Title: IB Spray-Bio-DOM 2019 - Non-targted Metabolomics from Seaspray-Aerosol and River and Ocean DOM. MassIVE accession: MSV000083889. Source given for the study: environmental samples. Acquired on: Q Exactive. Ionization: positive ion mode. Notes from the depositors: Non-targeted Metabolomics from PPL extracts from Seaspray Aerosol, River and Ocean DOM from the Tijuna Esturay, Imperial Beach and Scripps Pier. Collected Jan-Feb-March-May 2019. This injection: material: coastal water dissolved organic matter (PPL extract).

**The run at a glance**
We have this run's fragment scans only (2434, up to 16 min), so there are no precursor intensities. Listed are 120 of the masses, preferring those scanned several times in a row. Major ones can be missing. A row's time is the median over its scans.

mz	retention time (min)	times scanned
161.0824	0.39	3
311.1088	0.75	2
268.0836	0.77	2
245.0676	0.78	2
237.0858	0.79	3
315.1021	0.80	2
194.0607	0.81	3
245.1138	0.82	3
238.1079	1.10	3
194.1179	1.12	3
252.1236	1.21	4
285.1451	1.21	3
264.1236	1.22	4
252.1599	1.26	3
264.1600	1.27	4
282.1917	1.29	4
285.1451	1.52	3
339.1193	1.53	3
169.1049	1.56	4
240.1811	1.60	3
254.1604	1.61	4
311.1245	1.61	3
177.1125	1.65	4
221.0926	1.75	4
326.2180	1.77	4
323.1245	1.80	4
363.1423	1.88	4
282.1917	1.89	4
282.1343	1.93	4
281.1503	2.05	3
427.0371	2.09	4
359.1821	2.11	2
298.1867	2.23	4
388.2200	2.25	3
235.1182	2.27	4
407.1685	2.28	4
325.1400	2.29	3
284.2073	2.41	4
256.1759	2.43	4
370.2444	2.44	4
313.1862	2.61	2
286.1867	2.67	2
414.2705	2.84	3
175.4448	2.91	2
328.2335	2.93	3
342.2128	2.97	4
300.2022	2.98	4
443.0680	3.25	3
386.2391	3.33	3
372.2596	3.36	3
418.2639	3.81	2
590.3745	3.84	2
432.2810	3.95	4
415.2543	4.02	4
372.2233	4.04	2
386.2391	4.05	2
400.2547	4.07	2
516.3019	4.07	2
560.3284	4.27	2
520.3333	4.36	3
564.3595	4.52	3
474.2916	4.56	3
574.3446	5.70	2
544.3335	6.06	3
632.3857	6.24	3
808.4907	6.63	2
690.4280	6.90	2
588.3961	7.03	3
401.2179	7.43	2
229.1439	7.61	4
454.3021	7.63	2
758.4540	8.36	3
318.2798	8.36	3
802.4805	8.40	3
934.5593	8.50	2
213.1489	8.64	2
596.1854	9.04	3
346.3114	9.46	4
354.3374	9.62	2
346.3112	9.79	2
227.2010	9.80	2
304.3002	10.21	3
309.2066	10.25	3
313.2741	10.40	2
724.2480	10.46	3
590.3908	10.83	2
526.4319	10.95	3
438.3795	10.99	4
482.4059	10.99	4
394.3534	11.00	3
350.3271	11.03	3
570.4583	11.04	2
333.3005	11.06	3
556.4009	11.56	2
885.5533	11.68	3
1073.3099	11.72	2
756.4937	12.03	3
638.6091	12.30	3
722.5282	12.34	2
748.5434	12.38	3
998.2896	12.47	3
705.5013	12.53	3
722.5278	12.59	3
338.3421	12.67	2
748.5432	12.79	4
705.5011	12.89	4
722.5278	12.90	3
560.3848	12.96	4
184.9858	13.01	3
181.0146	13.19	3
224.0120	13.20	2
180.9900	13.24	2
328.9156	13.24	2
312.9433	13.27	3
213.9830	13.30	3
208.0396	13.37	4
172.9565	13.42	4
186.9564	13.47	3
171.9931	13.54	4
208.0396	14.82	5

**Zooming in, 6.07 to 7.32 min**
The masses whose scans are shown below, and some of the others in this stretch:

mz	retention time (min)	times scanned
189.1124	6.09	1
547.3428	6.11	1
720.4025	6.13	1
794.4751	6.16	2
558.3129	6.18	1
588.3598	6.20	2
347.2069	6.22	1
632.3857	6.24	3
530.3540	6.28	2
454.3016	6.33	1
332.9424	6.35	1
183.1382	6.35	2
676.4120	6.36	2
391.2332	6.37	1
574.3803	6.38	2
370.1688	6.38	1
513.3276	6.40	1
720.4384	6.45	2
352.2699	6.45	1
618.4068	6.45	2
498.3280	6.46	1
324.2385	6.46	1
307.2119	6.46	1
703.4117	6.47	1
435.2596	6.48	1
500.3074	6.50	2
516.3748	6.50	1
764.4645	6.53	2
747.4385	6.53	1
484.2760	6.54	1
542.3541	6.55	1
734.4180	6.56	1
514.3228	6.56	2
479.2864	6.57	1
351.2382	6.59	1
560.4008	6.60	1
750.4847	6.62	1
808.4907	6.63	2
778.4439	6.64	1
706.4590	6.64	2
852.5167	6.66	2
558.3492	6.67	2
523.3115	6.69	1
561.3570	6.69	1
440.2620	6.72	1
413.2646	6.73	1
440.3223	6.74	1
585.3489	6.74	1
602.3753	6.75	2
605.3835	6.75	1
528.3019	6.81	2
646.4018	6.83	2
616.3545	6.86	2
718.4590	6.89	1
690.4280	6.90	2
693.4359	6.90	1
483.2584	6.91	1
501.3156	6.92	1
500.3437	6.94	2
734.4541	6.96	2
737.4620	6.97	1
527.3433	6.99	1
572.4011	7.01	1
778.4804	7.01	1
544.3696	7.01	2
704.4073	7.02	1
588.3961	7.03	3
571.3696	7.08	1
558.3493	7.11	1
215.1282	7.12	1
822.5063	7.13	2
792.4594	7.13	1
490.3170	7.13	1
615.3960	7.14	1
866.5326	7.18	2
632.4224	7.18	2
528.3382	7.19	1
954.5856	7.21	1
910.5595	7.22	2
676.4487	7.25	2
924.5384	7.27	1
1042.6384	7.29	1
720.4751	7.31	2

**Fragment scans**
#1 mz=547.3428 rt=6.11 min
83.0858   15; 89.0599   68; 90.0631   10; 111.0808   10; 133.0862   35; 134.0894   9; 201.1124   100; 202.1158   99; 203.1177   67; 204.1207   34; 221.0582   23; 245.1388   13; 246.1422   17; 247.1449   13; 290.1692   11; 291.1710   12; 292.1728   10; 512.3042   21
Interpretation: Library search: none. No formula scored well. Fragments with one fitting formula: 111.0808 C7H11O+, 89.0599 C4H9O2+, 83.0858 C6H11+.

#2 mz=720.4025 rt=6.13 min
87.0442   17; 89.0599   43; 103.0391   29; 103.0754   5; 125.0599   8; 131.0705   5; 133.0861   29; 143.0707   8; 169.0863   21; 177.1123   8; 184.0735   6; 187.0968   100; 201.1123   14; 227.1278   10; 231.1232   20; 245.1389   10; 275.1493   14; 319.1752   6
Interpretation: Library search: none. Candidate ion formulas, none certain: C31H62NO17+ 0.65. Top candidate: [M+NH4]+ of C31H58O17. If C31H62NO17+: assigned product ions: 319.1752 C15H27O7+, 275.1493 C13H23O6+, 245.1389 C12H21O5+, 231.1232 C11H19O5+, 227.1278 C12H19O4+, 201.1123 C10H17O4+, 187.0968 C9H15O4+, 177.1123 C8H17O4+, 169.0863 C9H13O3+, 143.0707 C7H11O3+, 131.0705 C6H11O3+, 125.0599 C7H9O2+, 103.0754 C5H11O2+, 103.0391 C4H7O3+, 89.0599 C4H9O2+, 87.0442 C4H7O2+.

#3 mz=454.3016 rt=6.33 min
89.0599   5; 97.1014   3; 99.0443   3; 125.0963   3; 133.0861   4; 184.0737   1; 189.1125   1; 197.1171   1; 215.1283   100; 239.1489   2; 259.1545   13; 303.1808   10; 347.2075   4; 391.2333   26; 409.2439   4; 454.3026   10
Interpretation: Likely formula C21H40O9 ([M+NH4]+, ion C21H44NO9+).
Peaks: 454.3026 = C21H44NO9+ precursor; 391.2333 = C19H35O8+; 215.1283 = C11H19O4+; 89.0599 = C4H9O2+

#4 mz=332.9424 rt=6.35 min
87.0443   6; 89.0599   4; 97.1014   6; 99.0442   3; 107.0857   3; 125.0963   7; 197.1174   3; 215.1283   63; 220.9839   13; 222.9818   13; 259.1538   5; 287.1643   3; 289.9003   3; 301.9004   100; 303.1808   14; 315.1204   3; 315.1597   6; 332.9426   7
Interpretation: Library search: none. No formula scored well. Losses from the precursor: CH5N to 301.9004. Fragments with one fitting formula: 125.0963 C8H13O+, 97.1014 C7H13+, 87.0443 C4H7O2+.

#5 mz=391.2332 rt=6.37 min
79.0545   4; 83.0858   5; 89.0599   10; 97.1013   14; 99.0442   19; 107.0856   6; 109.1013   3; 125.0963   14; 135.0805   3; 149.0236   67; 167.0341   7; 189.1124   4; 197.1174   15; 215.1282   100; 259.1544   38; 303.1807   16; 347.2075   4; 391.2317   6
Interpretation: Likely formula C19H34O8 ([M+H]+, ion C19H35O8+).
Possible structures for C19H34O8 [M+H]+ (probability): 0.16 O=C1CCCCCCCC(=O)OCCOCCOCCOCCOCCO1 (in silico); 0.84 not listed
Peaks: 391.2317 = C19H35O8+ precursor; 347.2075 = C17H31O7+ (loss of C2H4O); 303.1807 = C15H27O6+ (loss of C4H8O2); 259.1544 = C13H23O5+; 215.1282 = C11H19O4+; 197.1174 = C11H17O3+; 167.0341 = C8H7O4+; 149.0236 = C8H5O3+; 125.0963 = C8H13O+; 107.0856 = C8H11+; 99.0442 = C5H7O2+; 97.1013 = C7H13+; 89.0599 = C4H9O2+; 83.0858 = C6H11+

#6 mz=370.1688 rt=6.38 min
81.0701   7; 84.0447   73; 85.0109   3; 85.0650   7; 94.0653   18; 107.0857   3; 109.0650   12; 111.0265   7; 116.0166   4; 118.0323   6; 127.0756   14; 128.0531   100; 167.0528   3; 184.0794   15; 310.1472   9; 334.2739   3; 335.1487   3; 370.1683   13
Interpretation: Likely formula C18H27NO5S ([M+H]+, ion C18H28NO5S+).
Peaks: 370.1683 = C18H28NO5S+ precursor; 310.1472 = C16H24NO3S+ (loss of C2H4O2); 184.0794 = C9H14NOS+; 128.0531 = C6H10NS+; 127.0756 = C7H11O2+; 118.0323 = C4H8NOS+; 116.0166 = C4H6NOS+; 111.0265 = C6H7S+; 109.0650 = C7H9O+; 94.0653 = C6H8N+; 85.0650 = C5H9O+; 84.0447 = C4H6NO+; 81.0701 = C6H9+

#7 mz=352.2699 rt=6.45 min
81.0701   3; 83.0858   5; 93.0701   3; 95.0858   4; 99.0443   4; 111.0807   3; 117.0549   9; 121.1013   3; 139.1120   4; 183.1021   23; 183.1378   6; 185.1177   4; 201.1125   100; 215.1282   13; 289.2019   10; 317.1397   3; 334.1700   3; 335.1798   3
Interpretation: Ion formula C17H38NO6+; adduct and structure open. A better scan would help confirm this. Much of the strong signal is not assigned to this ion.

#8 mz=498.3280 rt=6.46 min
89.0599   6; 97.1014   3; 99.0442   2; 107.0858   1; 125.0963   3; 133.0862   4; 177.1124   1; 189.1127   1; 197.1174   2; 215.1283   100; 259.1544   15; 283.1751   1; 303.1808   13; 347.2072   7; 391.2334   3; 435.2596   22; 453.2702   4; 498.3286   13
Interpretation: Likely formula C23H44O10 ([M+NH4]+, ion C23H48NO10+).
Peaks: 498.3286 = C23H48NO10+ precursor; 435.2596 = C21H39O9+; 259.1544 = C13H23O5+; 215.1283 = C11H19O4+; 89.0599 = C4H9O2+

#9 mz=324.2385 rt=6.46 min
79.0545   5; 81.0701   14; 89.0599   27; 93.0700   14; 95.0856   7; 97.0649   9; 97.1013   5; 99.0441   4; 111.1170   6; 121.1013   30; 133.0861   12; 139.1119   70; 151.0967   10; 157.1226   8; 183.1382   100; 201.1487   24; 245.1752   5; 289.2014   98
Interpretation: Likely formula C15H30O6 ([M+NH4]+, ion C15H34NO6+). Class: Fatty Acyls.
Possible structures for C15H30O6 [M+NH4]+ (probability): 0.07 O=C(CCCCCCCCO)OCCOCCOCCO (in silico); 0.03 O=C(O)CCCCCCCCOCCOCCOCCO (in silico); 0.90 not listed
Peaks: 289.2014 = C15H29O5+ (loss of H2O + NH3); 245.1752 = C13H25O4+; 157.1226 = C9H17O2+; 151.0967 = C6H15O4+; 139.1119 = C9H15O+; 121.1013 = C9H13+; 111.1170 = C8H15+; 99.0441 = C5H7O2+; 97.1013 = C7H13+; 97.0649 = C6H9O+; 95.0856 = C7H11+; 93.0700 = C7H9+; 89.0599 = C4H9O2+; 81.0701 = C6H9+; 79.0545 = C6H7+

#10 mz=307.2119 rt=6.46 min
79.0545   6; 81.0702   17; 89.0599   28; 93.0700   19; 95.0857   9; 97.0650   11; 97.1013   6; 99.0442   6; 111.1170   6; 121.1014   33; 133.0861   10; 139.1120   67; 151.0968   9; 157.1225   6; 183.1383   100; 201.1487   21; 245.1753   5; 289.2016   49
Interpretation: Appears at about the same time as scan 9, and the two masses fit one molecule, C15H30O6, as [M+NH4]+ there and [M+H]+ here. So this ion is probably C15H31O6+.
Peaks: 289.2016 = C15H29O5+ (loss of H2O); 245.1753 = C13H25O4+ (loss of C2H6O2); 201.1487 = C11H21O3+; 157.1225 = C9H17O2+; 151.0968 = C6H15O4+; 139.1120 = C9H15O+; 121.1014 = C9H13+; 111.1170 = C8H15+; 99.0442 = C5H7O2+; 97.1013 = C7H13+; 97.0650 = C6H9O+; 95.0857 = C7H11+; 93.0700 = C7H9+; 89.0599 = C4H9O2+; 81.0702 = C6H9+; 79.0545 = C6H7+

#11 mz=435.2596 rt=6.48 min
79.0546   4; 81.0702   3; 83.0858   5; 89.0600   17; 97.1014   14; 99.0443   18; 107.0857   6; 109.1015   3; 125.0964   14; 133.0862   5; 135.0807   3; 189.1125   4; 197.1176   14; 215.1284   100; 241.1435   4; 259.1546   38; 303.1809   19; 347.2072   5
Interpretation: Likely formula C21H38O9 ([M+H]+, ion C21H39O9+).
Possible structures for C21H38O9 [M+H]+ (probability): 0.17 O=C1CCCCCCCC(=O)OCCOCCOCCOCCOCCOCCO1 (in silico); 0.83 not listed
Peaks: 347.2072 = C17H31O7+ (loss of C4H8O2); 303.1809 = C15H27O6+; 259.1546 = C13H23O5+; 241.1435 = C13H21O4+; 215.1284 = C11H19O4+; 197.1176 = C11H17O3+; 125.0964 = C8H13O+; 107.0857 = C8H11+; 99.0443 = C5H7O2+; 97.1014 = C7H13+; 89.0600 = C4H9O2+; 83.0858 = C6H11+

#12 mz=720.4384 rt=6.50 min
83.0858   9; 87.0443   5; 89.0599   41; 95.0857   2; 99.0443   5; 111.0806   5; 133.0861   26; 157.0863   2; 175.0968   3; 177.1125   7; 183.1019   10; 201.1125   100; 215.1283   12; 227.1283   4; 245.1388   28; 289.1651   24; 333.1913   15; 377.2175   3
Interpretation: Likely formula C32H62O16 ([M+NH4]+, ion C32H66NO16+).
Possible structures for C32H62O16 [M+NH4]+ (probability): 0.08 O=C(CCCCCCC(=O)OCCOCCOCCOCCOCCOCCO)OCCOCCOCCOCCOCCOCCO (in silico); 0.08 O=C(O)CCCCCCC(=O)OCCOCCOCCOCCOCCOCCOCCOCCOCCOCCOCCOCCO (in silico); 0.84 not listed
Peaks: 333.1913 = C16H29O7+; 289.1651 = C14H25O6+; 245.1388 = C12H21O5+; 215.1283 = C11H19O4+; 201.1125 = C10H17O4+; 183.1019 = C10H15O3+; 177.1125 = C8H17O4+; 111.0806 = C7H11O+; 99.0443 = C5H7O2+; 89.0599 = C4H9O2+; 87.0443 = C4H7O2+; 83.0858 = C6H11+

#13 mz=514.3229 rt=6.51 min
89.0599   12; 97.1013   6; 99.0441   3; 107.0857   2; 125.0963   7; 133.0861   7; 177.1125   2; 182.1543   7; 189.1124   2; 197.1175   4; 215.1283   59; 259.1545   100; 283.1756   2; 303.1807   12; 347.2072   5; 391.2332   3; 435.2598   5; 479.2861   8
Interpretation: Likely formula C23H44O11 ([M+NH4]+, ion C23H48NO11+).
Possible structures for C23H44O11 [M+NH4]+ (probability): 0.15 O=C(O)CCCCCCCC(=O)OCCOCCOCCOCCOCCOCCOCCO (in silico); 0.07 O=C(CCCCCCCC(=O)OCCOCCOCCOCCO)OCCOCCOCCO (in silico); 0.78 not listed
Peaks: 479.2861 = C23H43O10+ (loss of H2O + NH3); 435.2598 = C21H39O9+; 259.1545 = C13H23O5+; 215.1283 = C11H19O4+; 197.1175 = C11H17O3+; 182.1543 = C11H20NO+; 125.0963 = C8H13O+; 97.1013 = C7H13+; 89.0599 = C4H9O2+

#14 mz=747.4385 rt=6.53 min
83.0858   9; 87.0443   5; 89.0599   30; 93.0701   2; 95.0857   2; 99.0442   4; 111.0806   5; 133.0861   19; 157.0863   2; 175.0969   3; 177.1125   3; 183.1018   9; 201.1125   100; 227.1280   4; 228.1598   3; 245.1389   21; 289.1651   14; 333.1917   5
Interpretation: Best ion formula, uncertain: C34H67O17+.
Possible structures for C34H66O17 [M+H]+ (probability): 0.13 O=C(O)CCCCCCC(=O)OCCOCCOCCOCCOCCOCCOCCOCCOCCOCCOCCOCCOCCO (in silico); 0.87 not listed
Peaks: 333.1917 = C16H29O7+; 289.1651 = C14H25O6+; 245.1389 = C12H21O5+; 227.1280 = C12H19O4+; 201.1125 = C10H17O4+; 183.1018 = C10H15O3+; 111.0806 = C7H11O+; 99.0442 = C5H7O2+; 89.0599 = C4H9O2+; 87.0443 = C4H7O2+; 83.0858 = C6H11+

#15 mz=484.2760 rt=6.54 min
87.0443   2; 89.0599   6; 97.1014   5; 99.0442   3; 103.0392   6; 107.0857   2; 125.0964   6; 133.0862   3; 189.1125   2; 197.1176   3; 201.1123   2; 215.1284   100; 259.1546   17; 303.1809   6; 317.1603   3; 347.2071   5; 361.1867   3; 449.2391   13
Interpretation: Likely formula C21H38O11 ([M+NH4]+, ion C21H42NO11+).
Possible structures for C21H38O11 [M+NH4]+ (probability): 0.12 O=C(O)CCCCCCCC(=O)OCCOCCOCCOCCOCCOCC(=O)O (in silico); 0.88 not listed
Peaks: 449.2391 = C21H37O10+ (loss of H2O + NH3); 347.2071 = C17H31O7+; 303.1809 = C15H27O6+; 259.1546 = C13H23O5+; 215.1284 = C11H19O4+; 125.0964 = C8H13O+; 103.0392 = C4H7O3+; 97.1014 = C7H13+; 89.0599 = C4H9O2+

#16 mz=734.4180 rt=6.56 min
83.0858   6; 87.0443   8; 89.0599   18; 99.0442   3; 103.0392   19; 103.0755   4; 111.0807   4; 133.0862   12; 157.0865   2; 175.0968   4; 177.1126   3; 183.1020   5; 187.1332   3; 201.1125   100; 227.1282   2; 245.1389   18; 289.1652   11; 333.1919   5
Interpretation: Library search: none. Candidate ion formulas, none certain: C32H64NO17+ 0.70. Top candidate: [M+NH4]+ of C32H60O17. If C32H64NO17+: fragment formulas: 333.1919 C16H29O7+, 289.1652 C14H25O6+, 245.1389 C12H21O5+, 201.1125 C10H17O4+, 183.1020 C10H15O3+, 103.0392 C4H7O3+, 89.0599 C4H9O2+, 87.0443 C4H7O2+, 83.0858 C6H11+.

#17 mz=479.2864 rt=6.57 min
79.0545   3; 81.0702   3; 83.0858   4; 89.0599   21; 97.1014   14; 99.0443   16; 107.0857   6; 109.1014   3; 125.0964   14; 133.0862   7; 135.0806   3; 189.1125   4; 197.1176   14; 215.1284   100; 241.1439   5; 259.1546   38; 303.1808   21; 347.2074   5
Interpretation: Comes out with scan 13, and the two masses fit one molecule, C23H44O11, as [M+NH4]+ there and [M+H-H2O]+ here. The ion is then C23H43O10+.
Possible structures for C23H42O10 [M+H]+ (probability): 0.22 O=C1CCCCCCCC(=O)OCCOCCOCCOCCOCCOCCOCCO1 (in silico); 0.78 not listed
Peaks: 347.2074 = C17H31O7+; 303.1808 = C15H27O6+; 259.1546 = C13H23O5+; 241.1439 = C13H21O4+; 215.1284 = C11H19O4+; 197.1176 = C11H17O3+; 125.0964 = C8H13O+; 107.0857 = C8H11+; 99.0443 = C5H7O2+; 97.1014 = C7H13+; 89.0599 = C4H9O2+; 83.0858 = C6H11+

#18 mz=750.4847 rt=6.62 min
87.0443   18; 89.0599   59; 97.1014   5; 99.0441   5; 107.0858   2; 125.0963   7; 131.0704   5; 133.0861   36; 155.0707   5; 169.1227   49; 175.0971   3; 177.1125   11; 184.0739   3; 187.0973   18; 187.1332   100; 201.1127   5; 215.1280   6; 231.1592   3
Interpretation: Best ion formula, uncertain: C34H72NO16+.
Possible structures for C34H68O16 [M+NH4]+ (probability): 0.15 O=C(CCCCCCCO)OCCOCCOCCOCCOCCOCCOCCOCCOCCOCCOCCOCCOCCO (in silico); 0.85 not listed
Peaks: 215.1280 = C11H19O4+; 201.1127 = C10H17O4+; 187.1332 = C10H19O3+; 187.0973 = C9H15O4+; 177.1125 = C8H17O4+; 169.1227 = C10H17O2+; 155.0707 = C8H11O3+; 131.0704 = C6H11O3+; 125.0963 = C8H13O+; 99.0441 = C5H7O2+; 97.1014 = C7H13+; 89.0599 = C4H9O2+; 87.0443 = C4H7O2+

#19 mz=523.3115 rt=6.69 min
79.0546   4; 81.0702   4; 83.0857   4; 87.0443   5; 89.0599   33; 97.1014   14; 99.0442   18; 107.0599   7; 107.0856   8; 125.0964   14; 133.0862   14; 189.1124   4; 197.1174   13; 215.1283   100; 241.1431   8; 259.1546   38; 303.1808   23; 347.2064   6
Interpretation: Best ion formula, uncertain: C25H47O11+. This ion alone may not settle the call.
Peaks: 347.2064 = C17H31O7+; 303.1808 = C15H27O6+; 259.1546 = C13H23O5+; 241.1431 = C13H21O4+; 215.1283 = C11H19O4+; 197.1174 = C11H17O3+; 189.1124 = C9H17O4+; 125.0964 = C8H13O+; 107.0856 = C8H11+; 99.0442 = C5H7O2+; 97.1014 = C7H13+; 89.0599 = C4H9O2+; 87.0443 = C4H7O2+; 83.0857 = C6H11+; 81.0702 = C6H9+; 79.0546 = C6H7+

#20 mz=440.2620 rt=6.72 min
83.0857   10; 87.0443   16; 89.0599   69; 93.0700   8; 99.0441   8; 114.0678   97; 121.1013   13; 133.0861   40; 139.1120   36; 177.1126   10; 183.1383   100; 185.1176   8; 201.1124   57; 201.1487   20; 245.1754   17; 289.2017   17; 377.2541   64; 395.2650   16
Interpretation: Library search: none. Candidate ion formulas, none certain: C21H39NNaO7+ 0.08. Fragments with one fitting formula: 139.1120 C9H15O+, 121.1013 C9H13+, 99.0441 C5H7O2+, 93.0700 C7H9+, 89.0599 C4H9O2+, 87.0443 C4H7O2+, 83.0857 C6H11+.

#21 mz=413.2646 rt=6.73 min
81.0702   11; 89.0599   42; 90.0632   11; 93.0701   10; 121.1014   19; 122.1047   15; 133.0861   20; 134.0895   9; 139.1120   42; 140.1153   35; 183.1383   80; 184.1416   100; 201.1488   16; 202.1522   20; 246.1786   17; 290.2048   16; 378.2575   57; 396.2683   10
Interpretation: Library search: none. No formula scored well. Fragments with one fitting formula: 139.1120 C9H15O+, 121.1014 C9H13+, 93.0701 C7H9+, 89.0599 C4H9O2+, 81.0702 C6H9+.

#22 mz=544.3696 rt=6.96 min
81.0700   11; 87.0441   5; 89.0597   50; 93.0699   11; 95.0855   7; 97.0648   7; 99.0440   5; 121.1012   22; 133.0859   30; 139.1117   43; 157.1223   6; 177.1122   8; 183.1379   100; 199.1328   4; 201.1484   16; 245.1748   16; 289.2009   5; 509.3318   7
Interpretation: Likely formula C25H50O11 ([M+NH4]+, ion C25H54NO11+).
Peaks: 509.3318 = C25H49O10+ (loss of H2O + NH3); 289.2009 = C15H29O5+; 245.1748 = C13H25O4+; 201.1484 = C11H21O3+; 199.1328 = C11H19O3+; 183.1379 = C11H19O2+; 177.1122 = C8H17O4+; 157.1223 = C9H17O2+; 139.1117 = C9H15O+; 121.1012 = C9H13+; 99.0440 = C5H7O2+; 97.0648 = C6H9O+; 95.0855 = C7H11+; 93.0699 = C7H9+; 89.0597 = C4H9O2+; 87.0441 = C4H7O2+; 81.0700 = C6H9+

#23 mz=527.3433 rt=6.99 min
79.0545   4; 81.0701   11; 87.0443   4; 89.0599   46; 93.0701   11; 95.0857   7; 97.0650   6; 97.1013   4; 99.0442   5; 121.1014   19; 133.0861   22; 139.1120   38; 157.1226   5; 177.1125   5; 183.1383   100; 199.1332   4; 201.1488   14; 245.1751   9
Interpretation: Comes out with scan 22, and together they fit one molecule, C25H50O11, as [M+NH4]+ there and [M+H]+ here. So this ion is probably C25H51O11+.
Peaks: 245.1751 = C13H25O4+; 201.1488 = C11H21O3+; 199.1332 = C11H19O3+; 183.1383 = C11H19O2+; 177.1125 = C8H17O4+; 157.1226 = C9H17O2+; 139.1120 = C9H15O+; 121.1014 = C9H13+; 99.0442 = C5H7O2+; 97.0650 = C6H9O+; 95.0857 = C7H11+; 93.0701 = C7H9+; 89.0599 = C4H9O2+; 87.0443 = C4H7O2+; 81.0701 = C6H9+; 79.0545 = C6H7+

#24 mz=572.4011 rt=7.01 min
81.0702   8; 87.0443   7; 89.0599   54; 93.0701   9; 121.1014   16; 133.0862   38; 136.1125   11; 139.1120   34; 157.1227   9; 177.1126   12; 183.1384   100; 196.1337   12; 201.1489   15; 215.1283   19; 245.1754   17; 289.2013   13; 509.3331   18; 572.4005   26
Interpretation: Likely formula C27H54O11 ([M+NH4]+, ion C27H58NO11+).
Peaks: 572.4005 = C27H58NO11+ precursor; 509.3331 = C25H49O10+; 289.2013 = C15H29O5+; 245.1754 = C13H25O4+; 215.1283 = C11H19O4+; 201.1489 = C11H21O3+; 196.1337 = C11H18NO2+; 183.1384 = C11H19O2+; 177.1126 = C8H17O4+; 157.1227 = C9H17O2+; 139.1120 = C9H15O+; 121.1014 = C9H13+; 93.0701 = C7H9+; 89.0599 = C4H9O2+; 87.0443 = C4H7O2+; 81.0702 = C6H9+

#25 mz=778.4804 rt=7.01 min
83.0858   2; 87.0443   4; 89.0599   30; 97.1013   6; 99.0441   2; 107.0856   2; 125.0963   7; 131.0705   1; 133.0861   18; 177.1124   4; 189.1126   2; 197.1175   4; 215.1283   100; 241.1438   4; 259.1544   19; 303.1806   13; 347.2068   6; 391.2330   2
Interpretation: Likely formula C35H68O17 ([M+NH4]+, ion C35H72NO17+).
Possible structures for C35H68O17 [M+NH4]+ (probability): 0.22 O=C(O)CCCCCCCC(=O)OCCOCCOCCOCCOCCOCCOCCOCCOCCOCCOCCOCCOCCO (in silico); 0.78 not listed
Peaks: 347.2068 = C17H31O7+; 303.1806 = C15H27O6+; 259.1544 = C13H23O5+; 215.1283 = C11H19O4+; 177.1124 = C8H17O4+; 125.0963 = C8H13O+; 97.1013 = C7H13+; 89.0599 = C4H9O2+; 87.0443 = C4H7O2+

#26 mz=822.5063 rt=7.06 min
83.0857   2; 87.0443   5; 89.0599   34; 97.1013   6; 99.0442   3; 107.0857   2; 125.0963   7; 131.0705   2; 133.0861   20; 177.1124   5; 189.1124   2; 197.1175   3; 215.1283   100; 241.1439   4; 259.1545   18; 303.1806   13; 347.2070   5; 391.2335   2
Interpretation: Likely formula C37H72O18 ([M+NH4]+, ion C37H76NO18+).
Possible structures for C37H72O18 [M+NH4]+ (probability): 0.17 O=C(O)CCCCCCCC(=O)OCCOCCOCCOCCOCCOCCOCCOCCOCCOCCOCCOCCOCCOCCO (in silico); 0.83 not listed
Peaks: 347.2070 = C17H31O7+; 303.1806 = C15H27O6+; 259.1545 = C13H23O5+; 241.1439 = C13H21O4+; 215.1283 = C11H19O4+; 177.1124 = C8H17O4+; 125.0963 = C8H13O+; 97.1013 = C7H13+; 89.0599 = C4H9O2+; 87.0443 = C4H7O2+

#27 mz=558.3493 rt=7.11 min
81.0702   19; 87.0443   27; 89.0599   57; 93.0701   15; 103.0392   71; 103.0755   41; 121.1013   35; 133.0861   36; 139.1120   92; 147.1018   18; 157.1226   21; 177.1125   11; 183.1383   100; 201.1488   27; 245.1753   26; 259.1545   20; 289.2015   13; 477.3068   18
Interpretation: Likely formula C25H48O12 ([M+NH4]+, ion C25H52NO12+).
Peaks: 477.3068 = C24H45O9+; 289.2015 = C15H29O5+; 259.1545 = C13H23O5+; 245.1753 = C13H25O4+; 201.1488 = C11H21O3+; 183.1383 = C11H19O2+; 177.1125 = C8H17O4+; 157.1226 = C9H17O2+; 147.1018 = C7H15O3+; 139.1120 = C9H15O+; 121.1013 = C9H13+; 103.0755 = C5H11O2+; 103.0392 = C4H7O3+; 93.0701 = C7H9+; 89.0599 = C4H9O2+; 87.0443 = C4H7O2+; 81.0702 = C6H9+

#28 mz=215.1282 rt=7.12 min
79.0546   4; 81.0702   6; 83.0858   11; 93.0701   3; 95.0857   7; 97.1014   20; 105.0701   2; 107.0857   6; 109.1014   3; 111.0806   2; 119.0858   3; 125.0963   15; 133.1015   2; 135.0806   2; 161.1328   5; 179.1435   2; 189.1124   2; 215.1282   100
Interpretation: Ion formula C11H19O4+; adduct and structure open.
Peaks: 215.1282 = C11H19O4+ precursor; 189.1124 = C9H17O4+ (loss of C2H2); 135.0806 = C9H11O+; 125.0963 = C8H13O+ (loss of C3H6O3); 119.0858 = C9H11+; 111.0806 = C7H11O+; 109.1014 = C8H13+; 107.0857 = C8H11+; 105.0701 = C8H9+; 97.1014 = C7H13+; 95.0857 = C7H11+; 93.0701 = C7H9+; 83.0858 = C6H11+; 81.0702 = C6H9+; 79.0546 = C6H7+

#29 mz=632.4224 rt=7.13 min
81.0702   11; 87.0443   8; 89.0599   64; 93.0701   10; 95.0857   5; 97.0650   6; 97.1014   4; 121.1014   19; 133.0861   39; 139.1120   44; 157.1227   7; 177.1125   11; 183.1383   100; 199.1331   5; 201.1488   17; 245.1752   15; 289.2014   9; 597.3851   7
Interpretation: Likely formula C29H58O13 ([M+NH4]+, ion C29H62NO13+).
Peaks: 597.3851 = C29H57O12+ (loss of H2O + NH3); 289.2014 = C15H29O5+; 245.1752 = C13H25O4+; 201.1488 = C11H21O3+; 199.1331 = C11H19O3+; 183.1383 = C11H19O2+; 177.1125 = C8H17O4+; 157.1227 = C9H17O2+; 139.1120 = C9H15O+; 121.1014 = C9H13+; 97.1014 = C7H13+; 97.0650 = C6H9O+; 95.0857 = C7H11+; 93.0701 = C7H9+; 89.0599 = C4H9O2+; 87.0443 = C4H7O2+; 81.0702 = C6H9+

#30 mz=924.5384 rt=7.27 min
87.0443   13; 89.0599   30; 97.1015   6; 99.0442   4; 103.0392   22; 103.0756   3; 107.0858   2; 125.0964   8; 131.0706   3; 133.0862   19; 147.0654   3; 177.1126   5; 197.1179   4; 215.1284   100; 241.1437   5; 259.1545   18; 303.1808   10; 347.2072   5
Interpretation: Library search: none. No formula scored well. Fragments with one fitting formula: 125.0964 C8H13O+, 103.0392 C4H7O3+, 97.1015 C7H13+, 89.0599 C4H9O2+, 87.0443 C4H7O2+.

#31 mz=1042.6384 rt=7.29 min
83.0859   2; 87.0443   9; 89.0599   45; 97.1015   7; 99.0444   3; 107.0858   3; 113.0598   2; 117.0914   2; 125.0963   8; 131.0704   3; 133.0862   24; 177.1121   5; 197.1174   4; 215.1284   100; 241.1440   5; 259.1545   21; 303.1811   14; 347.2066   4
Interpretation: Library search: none. No formula scored well. Fragments with one fitting formula: 125.0963 C8H13O+, 97.1015 C7H13+, 89.0599 C4H9O2+, 87.0443 C4H7O2+.

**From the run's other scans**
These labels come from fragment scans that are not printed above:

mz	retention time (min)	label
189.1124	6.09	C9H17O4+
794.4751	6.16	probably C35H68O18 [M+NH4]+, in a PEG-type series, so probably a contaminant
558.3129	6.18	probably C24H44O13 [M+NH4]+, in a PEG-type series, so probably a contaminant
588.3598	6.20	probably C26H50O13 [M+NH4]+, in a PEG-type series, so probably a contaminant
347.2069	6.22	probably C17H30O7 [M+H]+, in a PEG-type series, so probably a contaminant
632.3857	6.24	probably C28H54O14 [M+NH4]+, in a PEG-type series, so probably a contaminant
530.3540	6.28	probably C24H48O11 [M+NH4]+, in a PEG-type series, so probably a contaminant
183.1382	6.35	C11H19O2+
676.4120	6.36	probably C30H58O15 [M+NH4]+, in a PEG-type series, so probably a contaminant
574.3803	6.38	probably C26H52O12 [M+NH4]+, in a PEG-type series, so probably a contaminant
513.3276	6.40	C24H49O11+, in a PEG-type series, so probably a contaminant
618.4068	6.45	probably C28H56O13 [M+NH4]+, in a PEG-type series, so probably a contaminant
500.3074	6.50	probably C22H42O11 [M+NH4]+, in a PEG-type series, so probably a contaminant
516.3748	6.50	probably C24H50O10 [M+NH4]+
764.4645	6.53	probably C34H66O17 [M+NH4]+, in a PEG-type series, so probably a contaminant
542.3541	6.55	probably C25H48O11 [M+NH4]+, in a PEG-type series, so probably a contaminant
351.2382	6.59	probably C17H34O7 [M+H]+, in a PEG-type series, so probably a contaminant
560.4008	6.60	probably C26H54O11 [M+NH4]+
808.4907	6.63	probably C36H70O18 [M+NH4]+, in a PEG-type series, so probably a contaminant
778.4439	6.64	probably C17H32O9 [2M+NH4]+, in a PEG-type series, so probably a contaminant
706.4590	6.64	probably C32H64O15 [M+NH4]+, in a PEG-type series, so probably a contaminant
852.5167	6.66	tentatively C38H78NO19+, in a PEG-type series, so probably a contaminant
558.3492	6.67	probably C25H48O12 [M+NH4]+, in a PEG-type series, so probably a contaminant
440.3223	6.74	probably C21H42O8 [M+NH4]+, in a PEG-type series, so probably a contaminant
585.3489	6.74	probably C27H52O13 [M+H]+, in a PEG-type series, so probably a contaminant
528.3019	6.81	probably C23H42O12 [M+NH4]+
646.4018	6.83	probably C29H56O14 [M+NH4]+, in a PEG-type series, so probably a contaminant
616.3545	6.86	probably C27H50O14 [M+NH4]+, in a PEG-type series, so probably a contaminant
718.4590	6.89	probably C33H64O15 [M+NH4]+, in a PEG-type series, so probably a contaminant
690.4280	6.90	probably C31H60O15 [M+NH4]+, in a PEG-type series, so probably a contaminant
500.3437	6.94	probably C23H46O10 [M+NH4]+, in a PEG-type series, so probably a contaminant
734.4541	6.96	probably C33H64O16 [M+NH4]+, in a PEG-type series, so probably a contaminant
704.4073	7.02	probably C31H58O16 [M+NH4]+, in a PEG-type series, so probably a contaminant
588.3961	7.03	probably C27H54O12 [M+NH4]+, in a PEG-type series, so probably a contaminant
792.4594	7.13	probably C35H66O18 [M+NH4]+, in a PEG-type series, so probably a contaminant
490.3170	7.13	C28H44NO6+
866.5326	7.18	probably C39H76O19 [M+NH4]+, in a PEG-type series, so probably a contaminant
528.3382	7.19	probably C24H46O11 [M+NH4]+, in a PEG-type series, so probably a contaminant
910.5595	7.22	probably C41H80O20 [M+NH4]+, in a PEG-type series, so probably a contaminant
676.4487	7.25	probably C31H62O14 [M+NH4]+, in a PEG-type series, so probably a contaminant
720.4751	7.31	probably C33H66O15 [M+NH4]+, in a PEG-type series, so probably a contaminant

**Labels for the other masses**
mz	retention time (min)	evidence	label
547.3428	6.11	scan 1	not assigned
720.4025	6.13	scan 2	not assigned
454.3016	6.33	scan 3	probably C21H40O9 [M+NH4]+, in a PEG-type series, so probably a contaminant
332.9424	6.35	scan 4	not assigned
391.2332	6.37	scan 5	probably C19H34O8 [M+H]+, in a PEG-type series, so probably a contaminant
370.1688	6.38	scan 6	probably C18H27NO5S [M+H]+
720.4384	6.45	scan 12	probably C32H62O16 [M+NH4]+, in a PEG-type series, so probably a contaminant
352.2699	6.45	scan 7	probably C17H38NO6+ (the spectrum may be mixed), in a PEG-type series, so probably a contaminant
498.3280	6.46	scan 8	probably C23H44O10 [M+NH4]+, in a PEG-type series, so probably a contaminant
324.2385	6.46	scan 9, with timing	probably [M+NH4]+ of the molecule that gives 307.2119 (C15H30O6), in a PEG-type series, so probably a contaminant
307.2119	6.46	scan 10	probably C15H30O6 [M+H]+, in a PEG-type series, so probably a contaminant
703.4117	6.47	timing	probably [M+H]+ of the molecule that gives 720.4384 (C32H62O16), in a PEG-type series, so probably a contaminant
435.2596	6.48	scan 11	probably C21H38O9 [M+H]+, in a PEG-type series, so probably a contaminant
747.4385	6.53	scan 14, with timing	probably [M+H]+ of the molecule that gives 764.4645 (C34H66O17), in a PEG-type series, so probably a contaminant
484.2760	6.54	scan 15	probably C21H38O11 [M+NH4]+
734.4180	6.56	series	probably a PEG-type polymer or detergent, one of a series 44.026 Da apart in neutral mass
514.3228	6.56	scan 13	probably C23H44O11 [M+NH4]+, in a PEG-type series, so probably a contaminant
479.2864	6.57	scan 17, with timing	probably [M+H-H2O]+ of the molecule that gives 514.3228 (C23H44O11), in a PEG-type series, so probably a contaminant
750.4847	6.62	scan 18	tentatively C34H72NO16+, in a PEG-type series, so probably a contaminant
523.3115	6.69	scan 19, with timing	probably [M+H-H2O]+ of the molecule that gives 558.3492 (C25H48O12), in a PEG-type series, so probably a contaminant
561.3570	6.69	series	probably a PEG-type polymer or detergent, one of a series 44.026 Da apart in neutral mass
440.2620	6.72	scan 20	not assigned
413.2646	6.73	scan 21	not assigned
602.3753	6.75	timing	probably [M+NH4]+ of the molecule that gives 585.3489 (C27H52O13), in a PEG-type series, so probably a contaminant
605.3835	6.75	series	probably a PEG-type polymer or detergent, one of a series 44.026 Da apart in neutral mass
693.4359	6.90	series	probably a PEG-type polymer or detergent, one of a series 44.026 Da apart in neutral mass
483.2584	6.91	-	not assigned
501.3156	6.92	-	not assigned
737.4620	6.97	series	probably a PEG-type polymer or detergent, one of a series 44.026 Da apart in neutral mass
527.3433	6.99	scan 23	probably C25H50O11 [M+H]+, in a PEG-type series, so probably a contaminant
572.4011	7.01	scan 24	probably C27H54O11 [M+NH4]+, in a PEG-type series, so probably a contaminant
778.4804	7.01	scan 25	probably C35H68O17 [M+NH4]+, in a PEG-type series, so probably a contaminant
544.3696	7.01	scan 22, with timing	probably [M+NH4]+ of the molecule that gives 527.3433 (C25H50O11), in a PEG-type series, so probably a contaminant
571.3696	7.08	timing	probably [M+H]+ of the molecule that gives 588.3961 (C27H54O12), in a PEG-type series, so probably a contaminant
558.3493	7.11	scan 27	probably C25H48O12 [M+NH4]+, in a PEG-type series, so probably a contaminant
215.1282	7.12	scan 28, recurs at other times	C11H19O4+ (perhaps background, or a peak's tail)
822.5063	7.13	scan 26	probably C37H72O18 [M+NH4]+, in a PEG-type series, so probably a contaminant
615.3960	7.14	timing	probably [M+H]+ of the molecule that gives 632.4224 (C29H58O13), in a PEG-type series, so probably a contaminant
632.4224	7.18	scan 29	probably C29H58O13 [M+NH4]+, in a PEG-type series, so probably a contaminant
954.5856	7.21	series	probably a PEG-type polymer or detergent, one of a series 44.026 Da apart in neutral mass
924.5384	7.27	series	probably a PEG-type polymer or detergent, one of a series 44.026 Da apart in neutral mass
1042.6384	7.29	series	probably a PEG-type polymer or detergent, one of a series 44.026 Da apart in neutral mass

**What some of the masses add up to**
- At 6.45 min, 2 masses probably come from one molecule, C32H62O16, in a PEG-type series, so probably a contaminant: 720.4384 [M+NH4]+ and 703.4117 [M+H]+.
- At 6.46 min, 2 masses probably come from one molecule, C15H30O6, in a PEG-type series, so probably a contaminant: 307.2119 [M+H]+ and 324.2385 [M+NH4]+.
- At 6.53 min, 2 masses probably come from one molecule, C34H66O17, in a PEG-type series, so probably a contaminant: 764.4645 [M+NH4]+ and 747.4385 [M+H]+.
- At 6.56 min, 2 masses probably come from one molecule, C23H44O11, in a PEG-type series, so probably a contaminant: 514.3228 [M+NH4]+ and 479.2864 [M+H-H2O]+.
- At 6.67 min, 2 masses probably come from one molecule, C25H48O12, in a PEG-type series, so probably a contaminant: 558.3492 [M+NH4]+ and 523.3115 [M+H-H2O]+.
- At 6.74 min, 2 masses probably come from one molecule, C27H52O13, in a PEG-type series, so probably a contaminant: 585.3489 [M+H]+ and 602.3753 [M+NH4]+.
- At 6.99 min, 2 masses probably come from one molecule, C25H50O11, in a PEG-type series, so probably a contaminant: 527.3433 [M+H]+ and 544.3696 [M+NH4]+.
- At 7.03 min, 2 masses probably come from one molecule, C27H54O12, in a PEG-type series, so probably a contaminant: 588.3961 [M+NH4]+ and 571.3696 [M+H]+.
- At 7.18 min, 2 masses probably come from one molecule, C29H58O13, in a PEG-type series, so probably a contaminant: 632.4224 [M+NH4]+ and 615.3960 [M+H]+.